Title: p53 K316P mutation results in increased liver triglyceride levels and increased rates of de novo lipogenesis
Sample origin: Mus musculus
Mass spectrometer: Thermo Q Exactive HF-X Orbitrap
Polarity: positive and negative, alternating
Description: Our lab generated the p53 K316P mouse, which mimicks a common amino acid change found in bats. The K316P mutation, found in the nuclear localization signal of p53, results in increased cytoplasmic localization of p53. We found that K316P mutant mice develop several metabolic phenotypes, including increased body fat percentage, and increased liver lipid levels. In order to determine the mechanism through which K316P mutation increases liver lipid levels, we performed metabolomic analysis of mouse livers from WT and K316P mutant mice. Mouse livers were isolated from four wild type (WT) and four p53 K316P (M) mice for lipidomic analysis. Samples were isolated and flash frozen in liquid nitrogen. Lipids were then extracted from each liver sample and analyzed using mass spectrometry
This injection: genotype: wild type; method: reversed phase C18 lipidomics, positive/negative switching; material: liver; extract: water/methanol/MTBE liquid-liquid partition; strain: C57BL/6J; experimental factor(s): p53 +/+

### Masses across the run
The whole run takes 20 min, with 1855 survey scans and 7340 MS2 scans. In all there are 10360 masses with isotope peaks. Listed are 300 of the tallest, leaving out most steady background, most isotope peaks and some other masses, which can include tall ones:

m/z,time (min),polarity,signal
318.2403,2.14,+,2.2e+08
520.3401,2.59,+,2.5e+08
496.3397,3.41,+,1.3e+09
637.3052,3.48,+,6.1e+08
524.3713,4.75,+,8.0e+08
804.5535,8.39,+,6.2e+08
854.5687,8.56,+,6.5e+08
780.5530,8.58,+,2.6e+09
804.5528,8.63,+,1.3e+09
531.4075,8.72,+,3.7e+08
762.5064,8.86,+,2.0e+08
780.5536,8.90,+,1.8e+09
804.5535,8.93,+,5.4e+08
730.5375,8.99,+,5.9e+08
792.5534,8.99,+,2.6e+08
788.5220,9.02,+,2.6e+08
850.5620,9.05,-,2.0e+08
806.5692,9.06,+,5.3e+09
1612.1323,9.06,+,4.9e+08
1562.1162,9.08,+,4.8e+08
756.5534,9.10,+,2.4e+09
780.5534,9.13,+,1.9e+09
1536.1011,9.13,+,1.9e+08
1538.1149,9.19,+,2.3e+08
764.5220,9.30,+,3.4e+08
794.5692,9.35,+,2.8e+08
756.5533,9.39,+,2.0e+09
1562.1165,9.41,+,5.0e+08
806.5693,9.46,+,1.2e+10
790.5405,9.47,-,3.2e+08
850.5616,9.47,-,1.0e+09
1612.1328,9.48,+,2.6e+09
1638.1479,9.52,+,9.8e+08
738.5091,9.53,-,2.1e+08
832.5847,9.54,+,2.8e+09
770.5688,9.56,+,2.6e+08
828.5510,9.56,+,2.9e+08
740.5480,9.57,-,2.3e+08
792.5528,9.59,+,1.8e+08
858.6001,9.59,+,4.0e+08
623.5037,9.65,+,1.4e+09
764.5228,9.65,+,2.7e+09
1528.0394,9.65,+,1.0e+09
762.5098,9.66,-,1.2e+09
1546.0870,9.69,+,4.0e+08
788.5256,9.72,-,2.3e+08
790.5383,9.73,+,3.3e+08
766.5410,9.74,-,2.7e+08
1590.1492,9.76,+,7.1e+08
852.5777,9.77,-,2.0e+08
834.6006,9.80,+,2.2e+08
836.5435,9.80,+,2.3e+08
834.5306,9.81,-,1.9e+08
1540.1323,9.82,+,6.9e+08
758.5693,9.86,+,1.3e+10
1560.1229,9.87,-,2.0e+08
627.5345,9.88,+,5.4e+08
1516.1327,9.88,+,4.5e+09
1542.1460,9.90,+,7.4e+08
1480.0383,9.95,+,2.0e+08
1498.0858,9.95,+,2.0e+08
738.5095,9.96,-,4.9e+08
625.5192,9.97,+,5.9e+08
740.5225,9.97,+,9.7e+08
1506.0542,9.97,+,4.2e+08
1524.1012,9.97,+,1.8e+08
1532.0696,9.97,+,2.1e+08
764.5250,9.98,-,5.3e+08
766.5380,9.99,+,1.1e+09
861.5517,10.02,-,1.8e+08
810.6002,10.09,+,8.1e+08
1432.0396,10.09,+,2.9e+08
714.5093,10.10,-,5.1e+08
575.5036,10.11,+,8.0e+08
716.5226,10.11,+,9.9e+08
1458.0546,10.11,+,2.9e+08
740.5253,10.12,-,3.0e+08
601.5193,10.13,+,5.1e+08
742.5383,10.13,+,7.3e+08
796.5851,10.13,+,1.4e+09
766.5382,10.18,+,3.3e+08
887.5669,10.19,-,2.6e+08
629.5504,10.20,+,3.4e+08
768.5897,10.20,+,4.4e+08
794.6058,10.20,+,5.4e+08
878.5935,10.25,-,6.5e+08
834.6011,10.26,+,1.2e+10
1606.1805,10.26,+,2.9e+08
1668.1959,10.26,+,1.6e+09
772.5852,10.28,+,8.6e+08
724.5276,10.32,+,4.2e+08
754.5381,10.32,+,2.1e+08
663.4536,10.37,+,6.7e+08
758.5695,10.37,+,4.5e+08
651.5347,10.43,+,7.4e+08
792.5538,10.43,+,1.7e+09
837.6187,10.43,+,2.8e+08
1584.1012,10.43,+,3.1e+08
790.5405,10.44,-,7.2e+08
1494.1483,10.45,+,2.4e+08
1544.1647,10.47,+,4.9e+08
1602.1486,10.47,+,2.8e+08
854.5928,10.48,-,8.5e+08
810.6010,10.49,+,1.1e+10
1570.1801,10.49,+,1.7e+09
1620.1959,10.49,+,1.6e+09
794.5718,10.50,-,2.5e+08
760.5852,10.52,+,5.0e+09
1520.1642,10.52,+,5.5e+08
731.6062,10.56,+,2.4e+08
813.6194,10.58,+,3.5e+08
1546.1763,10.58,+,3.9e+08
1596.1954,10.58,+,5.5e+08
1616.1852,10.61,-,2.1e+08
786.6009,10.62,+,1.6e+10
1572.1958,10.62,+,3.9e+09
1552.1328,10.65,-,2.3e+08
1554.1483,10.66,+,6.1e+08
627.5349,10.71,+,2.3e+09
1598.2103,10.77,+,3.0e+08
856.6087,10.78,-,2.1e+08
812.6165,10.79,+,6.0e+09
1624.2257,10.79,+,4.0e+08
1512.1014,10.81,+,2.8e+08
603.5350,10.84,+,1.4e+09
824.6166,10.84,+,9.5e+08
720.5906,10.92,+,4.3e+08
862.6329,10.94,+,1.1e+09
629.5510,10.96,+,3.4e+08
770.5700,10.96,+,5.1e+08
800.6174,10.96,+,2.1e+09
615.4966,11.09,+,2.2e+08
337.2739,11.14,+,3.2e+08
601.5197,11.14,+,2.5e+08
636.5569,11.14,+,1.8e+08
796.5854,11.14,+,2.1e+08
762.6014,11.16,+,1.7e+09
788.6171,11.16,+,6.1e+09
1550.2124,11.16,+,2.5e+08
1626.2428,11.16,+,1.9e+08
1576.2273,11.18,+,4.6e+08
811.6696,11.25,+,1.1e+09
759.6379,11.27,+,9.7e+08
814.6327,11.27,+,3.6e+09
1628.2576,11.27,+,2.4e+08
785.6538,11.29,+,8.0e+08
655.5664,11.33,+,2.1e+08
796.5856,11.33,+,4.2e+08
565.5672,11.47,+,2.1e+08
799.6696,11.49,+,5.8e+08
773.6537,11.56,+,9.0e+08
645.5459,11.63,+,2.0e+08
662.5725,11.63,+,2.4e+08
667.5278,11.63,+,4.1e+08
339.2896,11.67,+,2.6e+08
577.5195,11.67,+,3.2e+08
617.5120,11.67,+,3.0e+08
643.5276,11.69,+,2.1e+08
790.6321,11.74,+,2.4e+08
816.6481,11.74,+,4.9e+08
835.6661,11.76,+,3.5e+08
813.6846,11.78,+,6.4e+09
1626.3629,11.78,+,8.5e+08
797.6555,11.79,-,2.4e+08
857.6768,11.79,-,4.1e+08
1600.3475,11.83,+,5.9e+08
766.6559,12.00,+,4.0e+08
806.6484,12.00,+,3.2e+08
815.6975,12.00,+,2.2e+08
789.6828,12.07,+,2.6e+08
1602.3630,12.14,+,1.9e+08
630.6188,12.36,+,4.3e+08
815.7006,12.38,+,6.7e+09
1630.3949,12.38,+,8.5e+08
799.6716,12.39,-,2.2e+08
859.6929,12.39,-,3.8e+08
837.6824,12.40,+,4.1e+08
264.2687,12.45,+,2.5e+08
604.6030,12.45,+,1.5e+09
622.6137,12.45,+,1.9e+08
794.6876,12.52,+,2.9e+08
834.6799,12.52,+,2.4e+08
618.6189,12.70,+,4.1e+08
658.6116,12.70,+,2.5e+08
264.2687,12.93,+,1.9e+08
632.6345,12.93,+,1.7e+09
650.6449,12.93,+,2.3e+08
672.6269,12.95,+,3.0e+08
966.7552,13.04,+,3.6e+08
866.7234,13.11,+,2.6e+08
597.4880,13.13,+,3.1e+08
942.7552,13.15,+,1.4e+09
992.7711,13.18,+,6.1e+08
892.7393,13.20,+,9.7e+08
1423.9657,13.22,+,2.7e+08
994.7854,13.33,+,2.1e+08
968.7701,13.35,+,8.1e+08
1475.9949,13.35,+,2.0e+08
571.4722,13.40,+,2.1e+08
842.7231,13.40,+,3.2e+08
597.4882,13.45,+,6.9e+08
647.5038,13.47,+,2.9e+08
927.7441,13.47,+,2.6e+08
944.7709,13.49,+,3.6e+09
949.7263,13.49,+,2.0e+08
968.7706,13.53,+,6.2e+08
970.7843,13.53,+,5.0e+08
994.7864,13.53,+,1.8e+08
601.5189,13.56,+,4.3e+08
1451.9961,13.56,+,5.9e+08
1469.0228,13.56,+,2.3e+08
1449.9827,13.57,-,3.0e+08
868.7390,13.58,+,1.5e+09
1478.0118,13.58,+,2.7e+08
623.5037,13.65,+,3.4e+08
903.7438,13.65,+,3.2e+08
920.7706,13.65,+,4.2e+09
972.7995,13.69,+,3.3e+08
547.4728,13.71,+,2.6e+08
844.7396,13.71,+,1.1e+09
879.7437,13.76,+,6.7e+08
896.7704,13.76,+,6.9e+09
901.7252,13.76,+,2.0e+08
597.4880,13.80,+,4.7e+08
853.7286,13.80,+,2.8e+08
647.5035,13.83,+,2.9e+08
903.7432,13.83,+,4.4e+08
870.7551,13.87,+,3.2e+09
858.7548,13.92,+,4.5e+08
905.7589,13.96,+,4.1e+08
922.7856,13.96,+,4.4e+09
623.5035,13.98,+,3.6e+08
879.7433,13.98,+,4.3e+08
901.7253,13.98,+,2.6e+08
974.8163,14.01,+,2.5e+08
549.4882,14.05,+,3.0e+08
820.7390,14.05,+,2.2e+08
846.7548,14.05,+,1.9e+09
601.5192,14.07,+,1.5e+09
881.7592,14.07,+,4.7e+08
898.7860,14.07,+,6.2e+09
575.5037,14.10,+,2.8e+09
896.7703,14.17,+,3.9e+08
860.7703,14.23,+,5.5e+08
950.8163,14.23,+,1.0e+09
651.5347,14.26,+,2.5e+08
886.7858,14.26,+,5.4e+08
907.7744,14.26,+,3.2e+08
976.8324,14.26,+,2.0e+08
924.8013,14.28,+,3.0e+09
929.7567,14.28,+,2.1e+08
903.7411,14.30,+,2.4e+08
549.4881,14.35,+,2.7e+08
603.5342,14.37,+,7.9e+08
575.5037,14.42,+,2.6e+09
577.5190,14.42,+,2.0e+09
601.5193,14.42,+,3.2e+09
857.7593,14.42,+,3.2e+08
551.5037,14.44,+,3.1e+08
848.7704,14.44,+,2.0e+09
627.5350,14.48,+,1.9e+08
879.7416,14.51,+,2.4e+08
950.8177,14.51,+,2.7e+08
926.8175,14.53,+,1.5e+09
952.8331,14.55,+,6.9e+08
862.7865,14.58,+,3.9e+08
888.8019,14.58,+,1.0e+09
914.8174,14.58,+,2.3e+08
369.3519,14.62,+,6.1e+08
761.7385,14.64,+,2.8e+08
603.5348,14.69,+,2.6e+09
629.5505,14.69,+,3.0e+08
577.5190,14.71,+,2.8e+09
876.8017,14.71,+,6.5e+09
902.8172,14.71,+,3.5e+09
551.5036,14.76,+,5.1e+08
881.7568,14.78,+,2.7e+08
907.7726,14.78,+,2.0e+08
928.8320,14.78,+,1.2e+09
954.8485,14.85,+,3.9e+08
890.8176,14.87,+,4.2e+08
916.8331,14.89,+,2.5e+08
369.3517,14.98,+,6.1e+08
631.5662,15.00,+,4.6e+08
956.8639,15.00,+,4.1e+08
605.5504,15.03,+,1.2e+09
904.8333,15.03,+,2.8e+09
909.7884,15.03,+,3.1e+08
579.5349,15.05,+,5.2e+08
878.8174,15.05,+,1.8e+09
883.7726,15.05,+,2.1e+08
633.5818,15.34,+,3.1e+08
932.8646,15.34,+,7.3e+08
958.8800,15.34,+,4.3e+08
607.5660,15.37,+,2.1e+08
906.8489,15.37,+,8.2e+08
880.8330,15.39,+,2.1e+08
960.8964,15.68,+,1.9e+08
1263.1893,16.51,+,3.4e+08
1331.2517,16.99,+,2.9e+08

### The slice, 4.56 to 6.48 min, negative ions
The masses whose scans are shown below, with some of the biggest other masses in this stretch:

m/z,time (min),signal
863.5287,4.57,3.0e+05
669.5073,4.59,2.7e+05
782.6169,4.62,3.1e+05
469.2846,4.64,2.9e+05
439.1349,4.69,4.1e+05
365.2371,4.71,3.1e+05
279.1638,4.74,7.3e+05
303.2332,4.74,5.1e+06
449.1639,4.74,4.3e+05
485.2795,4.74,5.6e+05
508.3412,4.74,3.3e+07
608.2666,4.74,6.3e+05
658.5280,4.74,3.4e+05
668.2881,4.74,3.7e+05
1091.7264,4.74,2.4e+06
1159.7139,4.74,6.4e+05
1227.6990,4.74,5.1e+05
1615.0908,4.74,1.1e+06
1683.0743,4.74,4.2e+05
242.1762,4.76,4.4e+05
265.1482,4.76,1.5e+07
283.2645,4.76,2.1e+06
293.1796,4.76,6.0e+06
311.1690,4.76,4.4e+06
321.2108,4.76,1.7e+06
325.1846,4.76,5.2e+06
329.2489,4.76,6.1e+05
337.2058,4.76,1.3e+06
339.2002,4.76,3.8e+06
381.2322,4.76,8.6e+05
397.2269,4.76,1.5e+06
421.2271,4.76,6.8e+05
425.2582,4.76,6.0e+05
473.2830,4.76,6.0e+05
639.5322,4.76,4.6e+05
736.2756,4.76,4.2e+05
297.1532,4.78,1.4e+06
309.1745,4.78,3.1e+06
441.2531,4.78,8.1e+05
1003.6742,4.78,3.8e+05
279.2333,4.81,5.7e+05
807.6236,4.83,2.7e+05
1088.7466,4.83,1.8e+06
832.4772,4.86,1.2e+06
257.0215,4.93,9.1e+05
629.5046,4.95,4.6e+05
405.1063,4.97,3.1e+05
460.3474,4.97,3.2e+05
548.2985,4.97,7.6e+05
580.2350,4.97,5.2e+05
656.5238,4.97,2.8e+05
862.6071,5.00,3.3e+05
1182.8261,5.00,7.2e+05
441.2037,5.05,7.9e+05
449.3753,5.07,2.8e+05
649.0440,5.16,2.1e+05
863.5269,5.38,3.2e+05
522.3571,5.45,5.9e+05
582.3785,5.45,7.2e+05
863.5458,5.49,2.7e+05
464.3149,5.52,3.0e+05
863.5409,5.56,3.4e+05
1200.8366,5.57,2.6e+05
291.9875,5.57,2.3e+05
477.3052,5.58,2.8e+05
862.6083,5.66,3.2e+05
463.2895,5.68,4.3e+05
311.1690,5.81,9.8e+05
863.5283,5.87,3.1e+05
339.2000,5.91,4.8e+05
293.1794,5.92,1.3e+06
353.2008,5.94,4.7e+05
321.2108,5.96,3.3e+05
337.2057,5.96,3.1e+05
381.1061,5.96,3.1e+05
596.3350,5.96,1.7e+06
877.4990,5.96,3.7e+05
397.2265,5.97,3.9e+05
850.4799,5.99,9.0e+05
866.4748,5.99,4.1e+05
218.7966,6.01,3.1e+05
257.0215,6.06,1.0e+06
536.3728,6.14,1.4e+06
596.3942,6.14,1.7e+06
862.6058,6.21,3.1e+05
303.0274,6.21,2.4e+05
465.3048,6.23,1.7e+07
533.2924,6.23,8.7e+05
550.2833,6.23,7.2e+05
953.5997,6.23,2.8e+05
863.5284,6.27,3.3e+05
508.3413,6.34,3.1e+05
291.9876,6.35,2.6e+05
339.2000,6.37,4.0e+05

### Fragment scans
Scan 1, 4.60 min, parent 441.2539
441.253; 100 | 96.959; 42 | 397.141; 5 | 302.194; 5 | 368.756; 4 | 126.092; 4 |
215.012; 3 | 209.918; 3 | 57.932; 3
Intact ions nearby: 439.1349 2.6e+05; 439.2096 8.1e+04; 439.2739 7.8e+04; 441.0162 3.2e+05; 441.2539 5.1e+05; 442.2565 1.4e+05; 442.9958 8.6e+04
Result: Ion formula C20H41O8S-; adduct and structure open. A better scan would help confirm this.

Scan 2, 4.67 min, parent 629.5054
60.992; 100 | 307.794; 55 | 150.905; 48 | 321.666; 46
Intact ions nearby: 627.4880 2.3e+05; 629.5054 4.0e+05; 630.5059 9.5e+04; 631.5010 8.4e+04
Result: Likely inorganic or metal-containing ion. (p = 0.65)

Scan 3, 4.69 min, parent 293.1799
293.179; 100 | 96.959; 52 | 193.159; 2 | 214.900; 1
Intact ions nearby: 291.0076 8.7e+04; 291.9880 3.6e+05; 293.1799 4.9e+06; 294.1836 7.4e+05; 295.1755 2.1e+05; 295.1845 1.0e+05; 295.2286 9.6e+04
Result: Ion formula C14H29O4S-; adduct and structure open. A better scan would help confirm this.

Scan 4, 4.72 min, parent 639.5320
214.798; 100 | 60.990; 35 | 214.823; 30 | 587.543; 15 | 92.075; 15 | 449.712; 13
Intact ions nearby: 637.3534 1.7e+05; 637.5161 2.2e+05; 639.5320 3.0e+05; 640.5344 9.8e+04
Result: Likely inorganic or metal-containing ion. (p = 0.65)

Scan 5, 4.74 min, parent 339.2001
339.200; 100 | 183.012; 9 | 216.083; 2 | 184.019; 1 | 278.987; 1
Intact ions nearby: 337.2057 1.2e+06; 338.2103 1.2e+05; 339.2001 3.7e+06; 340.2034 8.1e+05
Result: Ion formula probably C19H31O3S-.

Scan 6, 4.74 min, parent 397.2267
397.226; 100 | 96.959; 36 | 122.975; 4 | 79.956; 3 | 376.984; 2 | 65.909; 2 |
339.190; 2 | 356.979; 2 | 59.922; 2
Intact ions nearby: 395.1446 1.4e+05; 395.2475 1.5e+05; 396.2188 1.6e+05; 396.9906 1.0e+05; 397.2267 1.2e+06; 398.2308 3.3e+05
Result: Ion formula C18H37O7S-; adduct and structure open. A better scan would help confirm this.

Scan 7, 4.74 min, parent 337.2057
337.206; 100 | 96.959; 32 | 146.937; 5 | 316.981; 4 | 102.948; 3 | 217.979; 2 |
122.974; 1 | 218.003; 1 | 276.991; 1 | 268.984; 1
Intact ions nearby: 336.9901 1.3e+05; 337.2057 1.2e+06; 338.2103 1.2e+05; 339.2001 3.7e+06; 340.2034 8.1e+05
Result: C16H33O5S-; most likely C16H34O5S as [M-H]-. No structure assigned.

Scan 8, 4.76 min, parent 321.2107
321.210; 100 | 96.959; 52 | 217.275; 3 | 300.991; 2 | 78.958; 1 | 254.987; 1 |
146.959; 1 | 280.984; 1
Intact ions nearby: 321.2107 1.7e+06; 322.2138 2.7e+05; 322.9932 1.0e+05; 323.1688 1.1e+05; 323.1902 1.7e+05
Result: C16H33O4S-; most likely C16H34O4S as [M-H]-. No structure assigned.

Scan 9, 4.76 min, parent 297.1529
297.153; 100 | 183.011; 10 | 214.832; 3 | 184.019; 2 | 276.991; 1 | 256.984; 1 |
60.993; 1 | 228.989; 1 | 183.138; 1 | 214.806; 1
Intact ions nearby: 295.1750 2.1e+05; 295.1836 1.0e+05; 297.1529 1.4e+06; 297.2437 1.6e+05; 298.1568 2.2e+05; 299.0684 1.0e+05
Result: Ion formula probably C16H25O3S-.

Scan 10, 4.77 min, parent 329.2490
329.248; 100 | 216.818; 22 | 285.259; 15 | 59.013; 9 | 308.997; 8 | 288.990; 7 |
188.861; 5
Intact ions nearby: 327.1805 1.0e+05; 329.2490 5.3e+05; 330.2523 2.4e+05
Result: Ion formula probably C22H33O2-.

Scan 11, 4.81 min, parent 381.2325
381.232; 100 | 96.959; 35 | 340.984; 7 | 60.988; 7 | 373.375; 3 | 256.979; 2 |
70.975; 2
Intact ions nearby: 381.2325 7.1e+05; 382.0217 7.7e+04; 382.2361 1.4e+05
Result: Ion formula probably C18H37O6S-. A better scan would help confirm this.

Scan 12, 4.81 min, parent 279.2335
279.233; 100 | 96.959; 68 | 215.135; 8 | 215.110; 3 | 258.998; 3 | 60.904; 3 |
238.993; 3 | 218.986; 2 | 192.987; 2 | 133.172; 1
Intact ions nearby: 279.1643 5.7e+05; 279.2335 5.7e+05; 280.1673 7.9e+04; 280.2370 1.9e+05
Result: Ion formula probably C18H31O2-. The spectrum may be mixed.

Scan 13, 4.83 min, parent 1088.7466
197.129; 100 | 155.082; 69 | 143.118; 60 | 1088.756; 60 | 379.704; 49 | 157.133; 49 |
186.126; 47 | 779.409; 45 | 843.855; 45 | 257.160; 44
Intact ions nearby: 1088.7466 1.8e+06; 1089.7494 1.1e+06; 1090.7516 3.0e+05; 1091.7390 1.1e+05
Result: Ion formula probably C55H98N11O11-. A better scan would help confirm this. (p = 0.69).
Annotated peaks:
155.082 = C5H9N5O-•
186.126 = C8H16N3O2-
197.129 = C10H17N2O2-
779.409 = C34H55N10O11-
1088.756 = C55H98N11O11- (precursor)

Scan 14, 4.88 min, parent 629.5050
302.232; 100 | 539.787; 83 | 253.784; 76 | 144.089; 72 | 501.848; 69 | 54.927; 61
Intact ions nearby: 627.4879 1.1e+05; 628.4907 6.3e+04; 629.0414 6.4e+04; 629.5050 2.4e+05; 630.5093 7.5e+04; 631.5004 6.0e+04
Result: Likely inorganic or metal-containing ion. (p = 0.65)

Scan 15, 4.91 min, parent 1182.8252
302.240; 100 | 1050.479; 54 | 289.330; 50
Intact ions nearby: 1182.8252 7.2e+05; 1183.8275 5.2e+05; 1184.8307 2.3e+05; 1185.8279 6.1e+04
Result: Ion formula probably C62H108N11O11-. Another ion of the same compound would help confirm this. Some main peaks are unassigned, so the spectrum may be mixed.

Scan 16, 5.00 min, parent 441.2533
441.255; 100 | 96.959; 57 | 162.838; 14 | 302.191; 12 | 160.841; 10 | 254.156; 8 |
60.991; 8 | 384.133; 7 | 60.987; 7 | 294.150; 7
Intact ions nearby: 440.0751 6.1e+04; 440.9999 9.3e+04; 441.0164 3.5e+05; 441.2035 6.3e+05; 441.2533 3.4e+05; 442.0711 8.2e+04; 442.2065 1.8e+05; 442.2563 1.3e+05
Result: Ion formula probably C20H41O8S-. Another ion of the same compound would help confirm this. The spectrum may be mixed.

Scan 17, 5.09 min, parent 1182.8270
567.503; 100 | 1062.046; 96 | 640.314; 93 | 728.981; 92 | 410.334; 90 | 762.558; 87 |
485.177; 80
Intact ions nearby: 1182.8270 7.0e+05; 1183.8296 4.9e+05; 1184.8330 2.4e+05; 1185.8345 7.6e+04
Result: Ion formula probably C62H108N11O11-. Another ion of the same compound would help confirm this. Some main peaks are unassigned, so the spectrum may be mixed.

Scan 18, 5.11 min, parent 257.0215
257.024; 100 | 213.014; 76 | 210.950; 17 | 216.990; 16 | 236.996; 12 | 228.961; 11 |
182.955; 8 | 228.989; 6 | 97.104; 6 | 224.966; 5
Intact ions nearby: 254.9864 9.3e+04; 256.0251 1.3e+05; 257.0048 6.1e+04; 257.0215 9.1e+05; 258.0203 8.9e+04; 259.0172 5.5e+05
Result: Likely nickel adduct ion: NiC6H16N2O3Cl-. A better scan would help confirm this. (p = 0.71)

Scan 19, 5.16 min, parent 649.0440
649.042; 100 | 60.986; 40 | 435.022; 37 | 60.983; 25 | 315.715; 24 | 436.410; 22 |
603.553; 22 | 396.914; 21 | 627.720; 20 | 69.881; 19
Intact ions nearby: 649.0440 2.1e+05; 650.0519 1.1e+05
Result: Likely inorganic or metal-containing ion. (p = 0.65)

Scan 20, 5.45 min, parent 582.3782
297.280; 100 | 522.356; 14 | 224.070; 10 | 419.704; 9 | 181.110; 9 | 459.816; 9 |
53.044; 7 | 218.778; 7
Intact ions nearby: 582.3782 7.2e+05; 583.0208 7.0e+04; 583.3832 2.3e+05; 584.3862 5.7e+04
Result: [M+HCOO]- of LPC 19:0, C27H56NO7P (rule-based lipid annotation). Branching and the place of the chain on the backbone are not determined.
Annotated peaks:
224.070 = C7H15NO5P-
297.280 = C19H37O2-

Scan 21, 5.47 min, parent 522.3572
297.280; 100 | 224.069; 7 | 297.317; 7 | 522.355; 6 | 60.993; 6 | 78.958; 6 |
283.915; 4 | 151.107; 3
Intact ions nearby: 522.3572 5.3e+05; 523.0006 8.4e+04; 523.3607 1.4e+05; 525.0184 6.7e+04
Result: Ion formula C26H53NO7P-; adduct and structure open.

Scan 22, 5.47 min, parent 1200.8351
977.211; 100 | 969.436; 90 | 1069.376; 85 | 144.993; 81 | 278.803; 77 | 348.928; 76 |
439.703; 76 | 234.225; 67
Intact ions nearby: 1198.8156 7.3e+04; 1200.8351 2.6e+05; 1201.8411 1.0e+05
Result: Ion formula probably C62H110N11O12-. Some main peaks are unassigned, so the spectrum may be mixed.

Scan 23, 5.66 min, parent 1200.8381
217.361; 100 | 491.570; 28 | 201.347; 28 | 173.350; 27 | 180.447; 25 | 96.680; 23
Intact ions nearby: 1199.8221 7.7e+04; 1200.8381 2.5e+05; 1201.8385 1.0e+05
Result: Ion formula probably C62H110N11O12-. A better scan would help confirm this. Some main peaks are unassigned, so the spectrum may be mixed.

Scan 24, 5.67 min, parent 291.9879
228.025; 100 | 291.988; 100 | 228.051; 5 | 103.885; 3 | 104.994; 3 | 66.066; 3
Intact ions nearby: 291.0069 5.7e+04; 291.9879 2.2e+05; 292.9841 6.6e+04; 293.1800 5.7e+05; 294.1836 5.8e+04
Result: Ion formula probably C8H4F6NO2S-. (p = 0.59).
Ranked candidates for C8H5F6NO2S [M-H]-:
3,5-bis(trifluoromethyl)benzenesulfonamide, NS(=O)(=O)c1cc(C(F)(F)F)cc(C(F)(F)F)c1 12%
not listed 88%
Annotated peaks:
228.025 = C8H4F6N- (O2S lost)
291.988 = C8H4F6NO2S- (precursor)

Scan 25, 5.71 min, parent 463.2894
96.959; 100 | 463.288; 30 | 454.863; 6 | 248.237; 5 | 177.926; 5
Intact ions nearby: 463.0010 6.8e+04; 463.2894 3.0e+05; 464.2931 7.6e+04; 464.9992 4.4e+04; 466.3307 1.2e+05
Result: Ion formula probably C27H43O4S-.

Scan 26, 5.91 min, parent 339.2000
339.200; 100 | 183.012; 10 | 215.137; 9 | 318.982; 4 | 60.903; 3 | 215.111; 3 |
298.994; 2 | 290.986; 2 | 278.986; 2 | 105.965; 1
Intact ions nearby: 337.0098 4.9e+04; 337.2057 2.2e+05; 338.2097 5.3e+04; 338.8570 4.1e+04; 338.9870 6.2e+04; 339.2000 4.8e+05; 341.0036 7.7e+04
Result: Ion formula probably C19H31O3S-. A better scan would help confirm this.

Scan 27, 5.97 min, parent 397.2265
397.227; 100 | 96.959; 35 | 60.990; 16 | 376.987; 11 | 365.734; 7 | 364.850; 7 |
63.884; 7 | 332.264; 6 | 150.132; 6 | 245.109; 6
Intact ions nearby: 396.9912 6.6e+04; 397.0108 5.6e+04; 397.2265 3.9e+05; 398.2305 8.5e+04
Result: Ion formula probably C18H37O7S-. Another ion of the same compound would help confirm this.

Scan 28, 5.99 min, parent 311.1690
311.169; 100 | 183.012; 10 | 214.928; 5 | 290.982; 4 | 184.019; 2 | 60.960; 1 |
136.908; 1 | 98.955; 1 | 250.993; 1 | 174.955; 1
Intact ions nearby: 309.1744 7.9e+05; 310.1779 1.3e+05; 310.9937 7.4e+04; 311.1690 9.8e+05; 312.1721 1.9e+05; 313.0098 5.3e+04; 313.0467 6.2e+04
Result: C17H27O3S-; most likely C17H28O3S as [M-H]-. No structure assigned.

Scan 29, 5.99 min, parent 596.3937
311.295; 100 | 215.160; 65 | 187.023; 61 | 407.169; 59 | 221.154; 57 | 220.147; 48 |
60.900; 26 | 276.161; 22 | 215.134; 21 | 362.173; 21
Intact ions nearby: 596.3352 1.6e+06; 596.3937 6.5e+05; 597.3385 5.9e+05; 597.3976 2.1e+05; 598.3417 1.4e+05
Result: Ion formula probably C29H59NO9P-. The spectrum may be mixed.

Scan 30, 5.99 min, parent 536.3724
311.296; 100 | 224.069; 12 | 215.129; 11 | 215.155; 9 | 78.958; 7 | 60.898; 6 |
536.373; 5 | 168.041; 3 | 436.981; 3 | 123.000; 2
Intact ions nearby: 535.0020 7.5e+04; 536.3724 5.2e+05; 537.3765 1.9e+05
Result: C27H55NO7P-; most likely C27H56NO7P as [M-H]-. No structure assigned. (p = 0.94). Likely class: Glycerophospholipids.
Ranked candidates:
CCCCCCCCCCCCCCCCCCCC(=O)OCC(O)COP(=O)(O)OCCN(C)C as [M-H]- 46%
CCCCCCCCCCCCCCCCCCOC(=O)CC(O)COP(=O)(O)OCC[N+](C)(C)C as [M-H]- 4%
not listed 50%
Annotated peaks:
215.129 = C11H19O4-
224.069 = C7H15NO5P-
311.296 = C20H39O2-
536.373 = C27H55NO7P- (precursor)

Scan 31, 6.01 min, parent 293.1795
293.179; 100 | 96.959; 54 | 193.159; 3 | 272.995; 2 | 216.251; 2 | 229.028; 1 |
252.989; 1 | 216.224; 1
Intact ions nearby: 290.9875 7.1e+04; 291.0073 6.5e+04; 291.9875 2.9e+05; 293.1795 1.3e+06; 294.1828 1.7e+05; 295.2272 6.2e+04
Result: C14H29O4S-; most likely C14H30O4S as [M-H]-. No structure assigned.

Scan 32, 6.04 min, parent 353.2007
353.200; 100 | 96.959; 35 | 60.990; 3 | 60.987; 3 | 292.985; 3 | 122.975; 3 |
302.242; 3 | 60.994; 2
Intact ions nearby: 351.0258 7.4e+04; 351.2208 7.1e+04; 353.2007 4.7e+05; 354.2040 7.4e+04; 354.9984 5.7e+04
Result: Ion formula C16H33O6S-; adduct and structure open. Another ion of the same compound would help confirm this.

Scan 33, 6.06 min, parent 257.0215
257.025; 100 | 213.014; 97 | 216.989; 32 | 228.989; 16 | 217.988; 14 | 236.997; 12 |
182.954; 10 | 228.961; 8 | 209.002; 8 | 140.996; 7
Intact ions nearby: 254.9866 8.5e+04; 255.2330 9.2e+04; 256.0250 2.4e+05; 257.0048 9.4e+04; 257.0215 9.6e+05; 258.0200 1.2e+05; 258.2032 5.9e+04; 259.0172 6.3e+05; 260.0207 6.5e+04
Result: Likely nickel adduct ion: NiC6H16N2O3Cl-. A better scan would help confirm this. (p = 0.71)

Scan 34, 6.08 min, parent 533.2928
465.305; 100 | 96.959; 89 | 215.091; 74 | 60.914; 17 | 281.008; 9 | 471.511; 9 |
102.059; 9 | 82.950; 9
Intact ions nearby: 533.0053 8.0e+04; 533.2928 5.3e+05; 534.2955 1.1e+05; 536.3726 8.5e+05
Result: Ion formula probably C28H46NaO6S-. Another ion of the same compound would help confirm this. (p = 0.63)

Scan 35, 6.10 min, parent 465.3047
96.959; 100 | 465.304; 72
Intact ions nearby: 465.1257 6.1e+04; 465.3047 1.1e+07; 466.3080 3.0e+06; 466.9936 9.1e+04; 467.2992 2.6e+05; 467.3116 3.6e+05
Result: Ion formula C27H45O4S-; adduct and structure open. A better scan would help confirm this.

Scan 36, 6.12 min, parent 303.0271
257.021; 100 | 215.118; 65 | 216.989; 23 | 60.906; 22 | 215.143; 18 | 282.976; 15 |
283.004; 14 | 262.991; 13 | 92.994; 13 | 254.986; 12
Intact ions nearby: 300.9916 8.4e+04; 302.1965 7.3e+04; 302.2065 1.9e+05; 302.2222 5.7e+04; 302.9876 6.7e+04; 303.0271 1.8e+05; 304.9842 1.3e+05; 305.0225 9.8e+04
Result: Precursor loses CH2O2 to 257.021. Formula: undetermined. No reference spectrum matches.

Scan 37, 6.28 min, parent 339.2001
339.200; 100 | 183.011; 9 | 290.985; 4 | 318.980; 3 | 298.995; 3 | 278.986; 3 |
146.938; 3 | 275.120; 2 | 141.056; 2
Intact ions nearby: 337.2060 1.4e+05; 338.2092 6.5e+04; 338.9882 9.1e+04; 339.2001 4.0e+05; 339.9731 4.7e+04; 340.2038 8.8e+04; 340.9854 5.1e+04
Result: C19H31O3S-; most likely C19H32O3S as [M-H]-. No structure assigned.

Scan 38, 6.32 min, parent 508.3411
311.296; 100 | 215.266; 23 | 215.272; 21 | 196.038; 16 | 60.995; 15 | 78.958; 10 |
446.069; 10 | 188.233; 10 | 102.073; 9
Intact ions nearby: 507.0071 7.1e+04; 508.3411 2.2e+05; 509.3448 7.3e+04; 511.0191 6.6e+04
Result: Lipid: LPE 20:0 (C25H52NO7P, [M-H]-). Branching and the place of the chain on the backbone are not determined.
Annotated peaks:
196.038 = C5H11NO5P-
311.296 = C20H39O2- (C5H12NO5P lost)

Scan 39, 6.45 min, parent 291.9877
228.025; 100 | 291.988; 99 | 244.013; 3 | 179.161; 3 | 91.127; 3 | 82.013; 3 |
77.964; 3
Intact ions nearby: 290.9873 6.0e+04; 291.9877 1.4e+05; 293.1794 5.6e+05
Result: Ion formula probably C8H4F6NO2S-. (p = 0.69).
Ranked candidates for C8H5F6NO2S [M-H]-:
3,5-bis(trifluoromethyl)benzenesulfonamide, NS(=O)(=O)c1cc(C(F)(F)F)cc(C(F)(F)F)c1 10%
1-(sulfinoamino)-3,5-bis(trifluoromethyl)benzene, O=S(O)Nc1cc(C(F)(F)F)cc(C(F)(F)F)c1 4%
not listed 86%
Annotated peaks:
228.025 = C8H4F6N- (O2S lost)
291.988 = C8H4F6NO2S- (precursor)

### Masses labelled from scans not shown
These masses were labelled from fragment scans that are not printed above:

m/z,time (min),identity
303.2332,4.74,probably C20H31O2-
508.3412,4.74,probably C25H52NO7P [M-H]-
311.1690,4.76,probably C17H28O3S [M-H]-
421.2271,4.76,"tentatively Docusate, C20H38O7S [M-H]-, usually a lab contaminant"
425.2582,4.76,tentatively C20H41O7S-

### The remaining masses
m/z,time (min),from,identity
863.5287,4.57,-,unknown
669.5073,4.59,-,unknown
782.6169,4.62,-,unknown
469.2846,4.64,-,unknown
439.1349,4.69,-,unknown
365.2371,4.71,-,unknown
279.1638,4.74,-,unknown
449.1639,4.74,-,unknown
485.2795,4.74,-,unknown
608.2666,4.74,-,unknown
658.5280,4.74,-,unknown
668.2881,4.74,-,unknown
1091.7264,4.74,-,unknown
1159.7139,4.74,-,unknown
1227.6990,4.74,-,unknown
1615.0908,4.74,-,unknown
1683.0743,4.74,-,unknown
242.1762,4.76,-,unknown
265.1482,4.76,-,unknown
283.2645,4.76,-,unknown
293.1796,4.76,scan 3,probably C14H29O4S-
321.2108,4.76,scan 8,probably C16H34O4S [M-H]-
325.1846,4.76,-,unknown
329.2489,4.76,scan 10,tentatively C22H33O2-
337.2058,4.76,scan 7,probably C16H34O5S [M-H]-
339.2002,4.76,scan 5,tentatively C19H31O3S-
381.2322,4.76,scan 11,tentatively C18H37O6S-
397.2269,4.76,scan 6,probably C18H37O7S-
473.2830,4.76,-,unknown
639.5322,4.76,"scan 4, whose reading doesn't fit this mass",unknown
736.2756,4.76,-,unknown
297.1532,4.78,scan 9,tentatively C16H25O3S-
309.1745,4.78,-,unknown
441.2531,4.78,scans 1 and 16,probably C20H41O8S-
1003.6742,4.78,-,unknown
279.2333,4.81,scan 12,tentatively C18H31O2- (the spectrum may be mixed)
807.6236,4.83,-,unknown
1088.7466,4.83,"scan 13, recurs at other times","tentatively C55H98N11O11- (perhaps background, or a peak's tail)"
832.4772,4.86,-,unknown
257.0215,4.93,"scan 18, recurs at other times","probably a nickel adduct ion (perhaps background, or a peak's tail)"
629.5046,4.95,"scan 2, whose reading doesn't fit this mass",unknown
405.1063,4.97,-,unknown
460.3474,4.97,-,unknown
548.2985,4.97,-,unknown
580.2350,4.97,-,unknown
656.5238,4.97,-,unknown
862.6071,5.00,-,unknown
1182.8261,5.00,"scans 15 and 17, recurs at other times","tentatively C62H108N11O11- (the spectrum may be mixed) (perhaps background, or a peak's tail)"
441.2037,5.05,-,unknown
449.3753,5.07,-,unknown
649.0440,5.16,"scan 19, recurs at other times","probably an inorganic or metal-containing ion (perhaps background, or a peak's tail)"
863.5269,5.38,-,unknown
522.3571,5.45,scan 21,probably C26H53NO7P-
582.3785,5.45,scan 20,"LPC 19:0, C27H56NO7P [M+HCOO]-"
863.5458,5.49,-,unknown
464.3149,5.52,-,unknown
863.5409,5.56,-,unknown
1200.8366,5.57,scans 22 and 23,tentatively C62H110N11O12- (the spectrum may be mixed)
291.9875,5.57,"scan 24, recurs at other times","tentatively C8H4F6NO2S- (perhaps background, or a peak's tail)"
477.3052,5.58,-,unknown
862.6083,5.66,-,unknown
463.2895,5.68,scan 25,tentatively C27H43O4S-
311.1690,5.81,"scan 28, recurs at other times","probably C17H28O3S [M-H]- (perhaps background, or a peak's tail)"
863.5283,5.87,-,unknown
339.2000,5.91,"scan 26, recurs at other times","tentatively C19H31O3S- (perhaps background, or a peak's tail)"
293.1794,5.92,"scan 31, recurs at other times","probably C14H30O4S [M-H]- (perhaps background, or a peak's tail)"
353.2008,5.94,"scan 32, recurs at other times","probably C16H33O6S- (perhaps background, or a peak's tail)"
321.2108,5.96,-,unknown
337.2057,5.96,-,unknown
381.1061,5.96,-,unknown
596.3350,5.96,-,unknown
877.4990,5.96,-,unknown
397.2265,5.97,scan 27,tentatively C18H37O7S-
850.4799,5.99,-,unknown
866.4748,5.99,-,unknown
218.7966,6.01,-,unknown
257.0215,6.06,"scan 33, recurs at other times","probably a nickel adduct ion (perhaps background, or a peak's tail)"
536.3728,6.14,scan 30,probably C27H56NO7P [M-H]-
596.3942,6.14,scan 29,tentatively C29H59NO9P- (the spectrum may be mixed)
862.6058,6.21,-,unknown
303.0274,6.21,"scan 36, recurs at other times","unknown (perhaps background, or a peak's tail)"
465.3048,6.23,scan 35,"probably C27H45O4S-, which with 533.2924 and 953.5997 fits [M-H]- of C27H46O4S"
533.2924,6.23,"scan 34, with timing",probably [M-H+HCOONa]- of the molecule that gives 465.3048 (C27H46O4S)
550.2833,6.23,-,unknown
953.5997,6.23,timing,probably [2M+Na-2H]- of the molecule that gives 465.3048 (C27H46O4S)
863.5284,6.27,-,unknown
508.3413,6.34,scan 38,"LPE 20:0, C25H52NO7P [M-H]-"
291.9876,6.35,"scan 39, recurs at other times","tentatively C8H4F6NO2S- (perhaps background, or a peak's tail)"
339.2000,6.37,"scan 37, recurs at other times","probably C19H32O3S [M-H]- (perhaps background, or a peak's tail)"

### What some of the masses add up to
- At 6.23 min, 3 masses probably come from one molecule, C27H46O4S: 465.3048 [M-H]-, 533.2924 [M-H+HCOONa]- and 953.5997 [2M+Na-2H]-.